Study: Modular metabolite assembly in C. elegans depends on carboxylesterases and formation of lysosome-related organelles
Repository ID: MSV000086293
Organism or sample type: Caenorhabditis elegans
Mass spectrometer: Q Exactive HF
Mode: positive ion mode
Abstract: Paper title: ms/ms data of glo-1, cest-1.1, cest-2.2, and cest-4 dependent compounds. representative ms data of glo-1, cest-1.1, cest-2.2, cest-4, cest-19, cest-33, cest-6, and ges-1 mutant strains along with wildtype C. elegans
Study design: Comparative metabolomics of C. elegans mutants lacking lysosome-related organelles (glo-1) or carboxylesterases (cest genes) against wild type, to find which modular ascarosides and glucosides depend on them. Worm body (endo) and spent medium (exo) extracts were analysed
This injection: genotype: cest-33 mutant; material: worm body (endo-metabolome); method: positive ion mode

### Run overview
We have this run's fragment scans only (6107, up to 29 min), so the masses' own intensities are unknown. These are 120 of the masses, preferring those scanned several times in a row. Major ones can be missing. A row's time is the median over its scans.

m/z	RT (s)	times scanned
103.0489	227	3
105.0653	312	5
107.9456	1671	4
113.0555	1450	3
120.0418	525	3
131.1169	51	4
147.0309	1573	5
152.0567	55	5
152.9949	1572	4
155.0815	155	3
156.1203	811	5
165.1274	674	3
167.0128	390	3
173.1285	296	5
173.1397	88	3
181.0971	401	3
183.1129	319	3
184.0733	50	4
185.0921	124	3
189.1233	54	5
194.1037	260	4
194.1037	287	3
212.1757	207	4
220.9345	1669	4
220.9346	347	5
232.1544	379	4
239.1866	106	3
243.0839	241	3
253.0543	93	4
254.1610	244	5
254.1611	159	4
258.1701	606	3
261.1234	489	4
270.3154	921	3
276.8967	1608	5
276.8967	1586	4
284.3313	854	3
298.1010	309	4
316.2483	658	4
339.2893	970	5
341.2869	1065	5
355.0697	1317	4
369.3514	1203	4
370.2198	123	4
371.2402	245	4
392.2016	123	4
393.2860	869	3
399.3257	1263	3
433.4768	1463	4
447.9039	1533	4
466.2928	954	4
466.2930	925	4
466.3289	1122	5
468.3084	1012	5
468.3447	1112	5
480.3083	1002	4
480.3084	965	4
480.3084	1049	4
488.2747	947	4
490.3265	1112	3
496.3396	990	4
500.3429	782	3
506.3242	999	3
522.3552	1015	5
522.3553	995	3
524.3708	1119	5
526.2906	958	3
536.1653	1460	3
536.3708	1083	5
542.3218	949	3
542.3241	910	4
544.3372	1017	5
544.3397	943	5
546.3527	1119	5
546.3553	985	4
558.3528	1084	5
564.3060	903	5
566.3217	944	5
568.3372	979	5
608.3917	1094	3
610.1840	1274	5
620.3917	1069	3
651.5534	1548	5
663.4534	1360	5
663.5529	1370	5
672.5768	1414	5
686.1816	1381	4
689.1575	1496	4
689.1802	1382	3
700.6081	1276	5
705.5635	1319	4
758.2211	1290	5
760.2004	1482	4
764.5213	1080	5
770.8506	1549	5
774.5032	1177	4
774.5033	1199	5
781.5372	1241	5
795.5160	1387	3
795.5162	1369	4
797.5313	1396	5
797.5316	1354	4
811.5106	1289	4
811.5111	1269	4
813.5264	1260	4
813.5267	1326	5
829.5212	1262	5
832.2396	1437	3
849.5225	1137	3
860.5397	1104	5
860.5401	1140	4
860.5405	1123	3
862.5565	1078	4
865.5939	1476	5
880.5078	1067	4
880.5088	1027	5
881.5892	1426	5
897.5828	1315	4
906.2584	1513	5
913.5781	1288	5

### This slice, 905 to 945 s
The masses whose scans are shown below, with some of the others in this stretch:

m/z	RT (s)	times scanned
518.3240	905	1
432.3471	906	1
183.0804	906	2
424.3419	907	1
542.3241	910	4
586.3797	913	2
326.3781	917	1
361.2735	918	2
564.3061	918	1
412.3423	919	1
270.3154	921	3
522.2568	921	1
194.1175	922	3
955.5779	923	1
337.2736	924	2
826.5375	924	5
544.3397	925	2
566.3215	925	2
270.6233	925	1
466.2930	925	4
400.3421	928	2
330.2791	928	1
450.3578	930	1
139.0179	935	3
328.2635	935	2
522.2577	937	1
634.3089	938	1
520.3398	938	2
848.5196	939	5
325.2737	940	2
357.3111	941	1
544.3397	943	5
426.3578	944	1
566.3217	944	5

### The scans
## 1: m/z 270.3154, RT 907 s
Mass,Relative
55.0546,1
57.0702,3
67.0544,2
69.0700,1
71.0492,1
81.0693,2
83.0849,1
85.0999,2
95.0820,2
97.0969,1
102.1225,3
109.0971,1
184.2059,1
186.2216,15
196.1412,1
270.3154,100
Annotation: Ion formula C18H40N+; adduct and structure open.
Annotated peaks:
  55.0546: C4H7+
  57.0702: C4H9+
  69.0700: C5H9+
  83.0849: C6H11+
  85.0999: C6H13+
  184.2059: C12H26N+
  186.2216: C12H28N+
  270.3154: precursor

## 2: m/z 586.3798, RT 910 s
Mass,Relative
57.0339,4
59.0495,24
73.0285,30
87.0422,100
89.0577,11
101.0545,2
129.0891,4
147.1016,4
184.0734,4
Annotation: Ion formula probably C27H56NO12+. The call may need more than this one scan. Much of the strong signal is not assigned to this ion.

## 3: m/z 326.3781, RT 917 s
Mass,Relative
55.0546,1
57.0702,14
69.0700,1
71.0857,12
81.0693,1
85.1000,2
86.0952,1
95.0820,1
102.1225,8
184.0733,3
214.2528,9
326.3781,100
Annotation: Ion formula C22H48N+; adduct and structure open. Likely class: Organonitrogen compounds.
Annotated peaks:
  55.0546: C4H7+
  57.0702: C4H9+
  69.0700: C5H9+
  71.0857: C5H11+
  85.1000: C6H13+
  86.0952: C5H12N+
  214.2528: C14H32N+
  326.3781: precursor

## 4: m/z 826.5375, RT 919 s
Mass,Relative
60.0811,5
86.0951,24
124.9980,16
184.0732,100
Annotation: Ion formula C46H78NNaO8P+; adduct and structure open. Likely class: Glycerophospholipids. Another ion of the same compound would help confirm this.
Annotated peaks:
  60.0811: C3H10N+
  86.0951: C5H12N+

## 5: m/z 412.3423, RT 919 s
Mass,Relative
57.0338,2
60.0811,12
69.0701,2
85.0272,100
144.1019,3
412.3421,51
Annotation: Lipid: CAR 17:1 (C24H45NO4, [M+H]+). The chain is known only by its carbons and double bonds.
Annotated peaks:
  60.0811: C3H10N+
  85.0272: C4H5O2+
  412.3421: precursor

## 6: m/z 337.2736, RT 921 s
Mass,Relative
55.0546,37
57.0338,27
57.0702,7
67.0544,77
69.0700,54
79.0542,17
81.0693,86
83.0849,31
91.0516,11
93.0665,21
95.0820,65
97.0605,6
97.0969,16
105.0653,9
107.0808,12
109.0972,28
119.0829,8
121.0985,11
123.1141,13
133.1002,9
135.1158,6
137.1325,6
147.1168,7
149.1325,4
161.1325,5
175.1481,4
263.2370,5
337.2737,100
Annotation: Ion formula C21H37O3+; adduct and structure open. May be an in-source fragment.
Annotated peaks:
  55.0546: C4H7+
  57.0338: C3H5O+
  57.0702: C4H9+
  67.0544: C5H7+
  69.0700: C5H9+
  79.0542: C6H7+
  81.0693: C6H9+
  83.0849: C6H11+
  133.1002: C10H13+
  135.1158: C10H15+
  137.1325: C10H17+
  147.1168: C11H15+
  149.1325: C11H17+
  161.1325: C12H17+
  175.1481: C13H19+
  337.2737: precursor

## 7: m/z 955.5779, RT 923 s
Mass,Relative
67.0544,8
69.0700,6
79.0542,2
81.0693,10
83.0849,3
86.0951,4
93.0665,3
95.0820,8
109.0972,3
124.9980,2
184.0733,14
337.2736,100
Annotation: Ion formula probably C46H89N2O14P2+.

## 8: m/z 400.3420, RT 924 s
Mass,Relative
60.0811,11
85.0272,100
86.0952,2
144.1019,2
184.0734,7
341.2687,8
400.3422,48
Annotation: Ion formula C23H46NO4+; adduct and structure open. A better scan would help confirm this.
Annotated peaks:
  60.0811: C3H10N+
  85.0272: C4H5O2+
  400.3422: precursor

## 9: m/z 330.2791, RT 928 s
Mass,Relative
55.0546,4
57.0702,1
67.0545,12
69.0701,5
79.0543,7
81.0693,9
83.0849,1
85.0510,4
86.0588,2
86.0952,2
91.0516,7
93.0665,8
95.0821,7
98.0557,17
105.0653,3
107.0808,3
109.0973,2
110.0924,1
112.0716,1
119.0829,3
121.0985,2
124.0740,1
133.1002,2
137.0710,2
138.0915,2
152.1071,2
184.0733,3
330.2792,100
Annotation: By mass alone: 133.1002 C10H13+, 107.0808 C3H11N2O2+, 105.0653 C3H9N2O2+, 83.0849 C6H11+, 81.0693 C6H9+, 79.0543 C6H7+. No confident formula. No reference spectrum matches.

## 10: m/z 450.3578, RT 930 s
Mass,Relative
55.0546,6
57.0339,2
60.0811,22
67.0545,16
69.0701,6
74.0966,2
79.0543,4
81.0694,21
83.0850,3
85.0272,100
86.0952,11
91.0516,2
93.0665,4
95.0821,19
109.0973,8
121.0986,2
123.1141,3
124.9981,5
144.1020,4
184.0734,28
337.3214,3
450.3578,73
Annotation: Level 3: CAR 20:3 | C27H47NO4 | [M+H]+. The chain is known only by its carbons and double bonds.
Annotated peaks:
  55.0546: C4H7+
  60.0811: C3H10N+
  67.0545: C5H7+
  69.0701: C5H9+
  81.0694: C6H9+
  85.0272: C4H5O2+
  86.0952: C5H12N+
  144.1020: C7H14NO2+
  450.3578: precursor

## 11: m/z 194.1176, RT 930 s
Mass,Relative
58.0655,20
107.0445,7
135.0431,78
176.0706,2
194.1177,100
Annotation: [M]+ of C11H16NO2; best candidate, uncertain: (4-carboxyphenyl)methyl-trimethylazanium, C[N+](C)(C)Cc1ccc(C(=O)O)cc1.
Annotated peaks:
  58.0655: C3H8N+
  135.0431: C8H7O2+
  194.1177: precursor
Possible structures for C11H16NO2 [M]+ (probability):
  (4-carboxyphenyl)methyl-trimethylazanium, C[N+](C)(C)Cc1ccc(C(=O)O)cc1, p=0.58
  (3-carboxyphenyl)methyl-trimethylazanium, C[N+](C)(C)Cc1cccc(C(=O)O)c1, p=0.06
  not listed, p=0.36

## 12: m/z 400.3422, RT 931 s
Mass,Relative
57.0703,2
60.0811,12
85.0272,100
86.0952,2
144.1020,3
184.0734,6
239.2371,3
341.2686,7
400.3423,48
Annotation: Ion formula probably C23H46NO4+. The call may need more than this one scan.
Annotated peaks:
  60.0811: C3H10N+
  85.0272: C4H5O2+
  400.3423: precursor

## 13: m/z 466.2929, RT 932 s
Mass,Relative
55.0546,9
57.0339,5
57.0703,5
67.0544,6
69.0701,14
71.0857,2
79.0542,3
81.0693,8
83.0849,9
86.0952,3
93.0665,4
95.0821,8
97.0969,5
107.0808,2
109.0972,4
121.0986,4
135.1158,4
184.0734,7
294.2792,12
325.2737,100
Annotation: Ion formula C22H45NO7P+; adduct and structure open.

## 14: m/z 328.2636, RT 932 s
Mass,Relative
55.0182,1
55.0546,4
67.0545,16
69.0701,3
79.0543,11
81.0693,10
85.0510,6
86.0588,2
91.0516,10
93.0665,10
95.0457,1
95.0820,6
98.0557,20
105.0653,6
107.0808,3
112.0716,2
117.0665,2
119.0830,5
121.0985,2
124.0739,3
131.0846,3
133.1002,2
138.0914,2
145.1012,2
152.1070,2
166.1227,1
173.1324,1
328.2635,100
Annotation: By mass alone: 133.1002 C10H13+, 131.0846 C10H11+, 107.0808 C3H11N2O2+, 105.0653 C3H9N2O2+, 81.0693 C6H9+, 79.0543 C6H7+. No confident formula. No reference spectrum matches.

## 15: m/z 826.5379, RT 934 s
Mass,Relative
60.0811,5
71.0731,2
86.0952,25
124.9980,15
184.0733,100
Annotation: Ion formula probably C46H78NNaO8P+. Likely class: Glycerophospholipids. Another ion of the same compound would help confirm this.
Annotated peaks:
  60.0811: C3H10N+
  86.0952: C5H12N+

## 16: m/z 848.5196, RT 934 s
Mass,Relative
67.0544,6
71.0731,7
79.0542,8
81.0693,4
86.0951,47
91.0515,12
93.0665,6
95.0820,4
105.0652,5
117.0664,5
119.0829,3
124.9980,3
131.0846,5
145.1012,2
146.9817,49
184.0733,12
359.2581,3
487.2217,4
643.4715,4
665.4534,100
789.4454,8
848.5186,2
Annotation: Ion C48H76NNaO8P+, likely [M+Na]+ of C48H76NO8P; structure open. Likely class: Glycerophospholipids.
Annotated peaks:
  67.0544: C5H7+
  79.0542: C6H7+
  81.0693: C6H9+
  86.0951: C5H12N+
  131.0846: C10H11+
  146.9817: C2H5NaO4P+
  487.2217: C27H36O6P+
  665.4534: C45H61O4+
  848.5186: precursor

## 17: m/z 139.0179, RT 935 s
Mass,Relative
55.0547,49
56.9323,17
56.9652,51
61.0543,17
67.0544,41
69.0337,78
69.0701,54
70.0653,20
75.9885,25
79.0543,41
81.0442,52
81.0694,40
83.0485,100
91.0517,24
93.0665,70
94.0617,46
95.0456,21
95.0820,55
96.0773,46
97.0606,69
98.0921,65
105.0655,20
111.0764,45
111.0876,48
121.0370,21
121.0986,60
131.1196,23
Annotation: Reads as inorganic or metal-containing ion. A better scan would help confirm this.

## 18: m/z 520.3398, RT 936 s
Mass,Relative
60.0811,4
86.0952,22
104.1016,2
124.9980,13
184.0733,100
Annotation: Probably LPC 18:2, C26H50NO7P, as [M+H]+. Another ion of the same compound would help confirm this.
Annotated peaks:
  60.0811: C3H10N+
  86.0952: C5H12N+
  184.0733: C5H15NO4P+

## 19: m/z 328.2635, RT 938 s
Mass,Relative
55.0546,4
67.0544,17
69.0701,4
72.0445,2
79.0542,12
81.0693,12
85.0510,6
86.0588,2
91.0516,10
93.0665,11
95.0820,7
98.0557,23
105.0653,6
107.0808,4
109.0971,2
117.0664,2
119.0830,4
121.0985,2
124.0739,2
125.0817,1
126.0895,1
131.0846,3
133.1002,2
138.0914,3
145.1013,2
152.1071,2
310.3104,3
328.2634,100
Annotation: By mass alone: 133.1002 C10H13+, 131.0846 C10H11+, 125.0817 C5H9N4+, 107.0808 C3H11N2O2+, 105.0653 C3H9N2O2+, 81.0693 C6H9+, 79.0542 C6H7+, 72.0445 C3H6NO+. No confident formula. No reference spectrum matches.

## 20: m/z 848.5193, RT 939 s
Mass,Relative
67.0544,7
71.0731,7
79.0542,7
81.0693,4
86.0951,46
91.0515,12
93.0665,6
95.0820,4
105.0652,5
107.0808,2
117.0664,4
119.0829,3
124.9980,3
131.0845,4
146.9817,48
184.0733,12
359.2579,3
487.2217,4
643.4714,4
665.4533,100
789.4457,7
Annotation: Ion C48H76NNaO8P+, likely [M+Na]+ of C48H76NO8P; structure open. Likely class: Glycerophospholipids.
Annotated peaks:
  67.0544: C5H7+
  79.0542: C6H7+
  86.0951: C5H12N+
  146.9817: C2H5NaO4P+
  665.4533: C45H61O4+

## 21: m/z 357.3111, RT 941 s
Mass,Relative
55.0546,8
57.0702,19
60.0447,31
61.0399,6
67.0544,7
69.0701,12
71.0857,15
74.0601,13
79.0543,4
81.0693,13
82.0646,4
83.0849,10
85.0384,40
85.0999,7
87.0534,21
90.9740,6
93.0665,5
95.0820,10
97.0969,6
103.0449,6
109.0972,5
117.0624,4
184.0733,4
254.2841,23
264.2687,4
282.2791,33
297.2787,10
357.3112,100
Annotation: Ion formula probably C20H41N2O3+.
Annotated peaks:
  55.0546: C4H7+
  57.0702: C4H9+
  60.0447: C2H6NO+
  67.0544: C5H7+
  69.0701: C5H9+
  71.0857: C5H11+
  74.0601: C3H8NO+
  79.0543: C6H7+
  81.0693: C6H9+
  82.0646: C5H8N+
  83.0849: C6H11+
  85.0384: C3H5N2O+
  85.0999: C6H13+
  357.3112: precursor

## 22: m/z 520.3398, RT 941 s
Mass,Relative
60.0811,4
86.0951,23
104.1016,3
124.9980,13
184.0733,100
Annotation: Ion C26H51NO7P+, likely [M]+ of C26H51NO7P; structure open.
Annotated peaks:
  60.0811: C3H10N+
  86.0951: C5H12N+
  184.0733: C5H15NO4P+

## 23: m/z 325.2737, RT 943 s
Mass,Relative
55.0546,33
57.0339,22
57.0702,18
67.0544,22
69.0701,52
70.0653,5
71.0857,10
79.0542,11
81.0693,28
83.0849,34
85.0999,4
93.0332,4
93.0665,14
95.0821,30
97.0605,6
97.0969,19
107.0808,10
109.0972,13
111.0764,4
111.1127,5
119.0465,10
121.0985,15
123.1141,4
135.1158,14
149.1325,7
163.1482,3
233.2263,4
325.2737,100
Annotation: By mass alone: 135.1158 C10H15+, 107.0808 C3H11N2O2+, 93.0332 C6H5O+, 83.0849 C6H11+, 81.0693 C6H9+, 79.0542 C6H7+. No confident formula. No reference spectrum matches.

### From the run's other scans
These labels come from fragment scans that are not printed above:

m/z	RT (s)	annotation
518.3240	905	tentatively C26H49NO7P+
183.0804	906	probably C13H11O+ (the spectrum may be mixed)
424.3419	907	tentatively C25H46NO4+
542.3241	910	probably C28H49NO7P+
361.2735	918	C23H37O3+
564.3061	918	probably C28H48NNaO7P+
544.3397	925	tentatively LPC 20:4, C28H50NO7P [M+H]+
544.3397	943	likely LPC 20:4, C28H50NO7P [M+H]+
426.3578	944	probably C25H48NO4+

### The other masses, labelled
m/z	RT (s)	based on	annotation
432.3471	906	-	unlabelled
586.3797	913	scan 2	tentatively C27H56NO12+ (the spectrum may be mixed)
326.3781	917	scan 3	C22H48N+
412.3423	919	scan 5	CAR 17:1, C24H45NO4 [M+H]+
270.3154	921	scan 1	C18H40N+
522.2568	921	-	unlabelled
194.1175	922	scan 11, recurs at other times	tentatively (4-carboxyphenyl)methyl-trimethylazanium, C11H16NO2 [M]+, usually a lab contaminant (perhaps background, or a peak's tail)
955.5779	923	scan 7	tentatively C46H89N2O14P2+
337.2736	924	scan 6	C21H37O3+
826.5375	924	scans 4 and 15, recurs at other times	probably C46H78NNaO8P+ (perhaps background, or a peak's tail)
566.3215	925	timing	probably [M+Na]+ of the molecule that gives 544.3397 (tentatively LPC 20:4)
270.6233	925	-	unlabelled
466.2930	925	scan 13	probably C22H45NO7P+
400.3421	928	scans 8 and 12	probably C23H46NO4+
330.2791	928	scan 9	unlabelled
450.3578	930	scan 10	CAR 20:3, C27H47NO4 [M+H]+
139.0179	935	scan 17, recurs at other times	probably an inorganic or metal-containing ion (perhaps background, or a peak's tail)
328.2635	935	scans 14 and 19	unlabelled
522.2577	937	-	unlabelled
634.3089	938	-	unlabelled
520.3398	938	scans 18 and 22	likely LPC 18:2, C26H50NO7P [M+H]+
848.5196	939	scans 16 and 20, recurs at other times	probably C48H76NO8P [M+Na]+ (perhaps background, or a peak's tail)
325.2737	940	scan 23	unlabelled
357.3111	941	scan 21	tentatively C20H41N2O3+
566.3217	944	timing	probably [M+Na]+ of the molecule that gives 544.3397 (likely LPC 20:4)

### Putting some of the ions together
- At 925 s, 2 masses probably come from one molecule, tentatively LPC 20:4 (C28H50NO7P): 544.3397 [M+H]+ and 566.3215 [M+Na]+.
- At 943 s, 2 masses probably come from one molecule, likely LPC 20:4 (C28H50NO7P): 544.3397 [M+H]+ and 566.3217 [M+Na]+.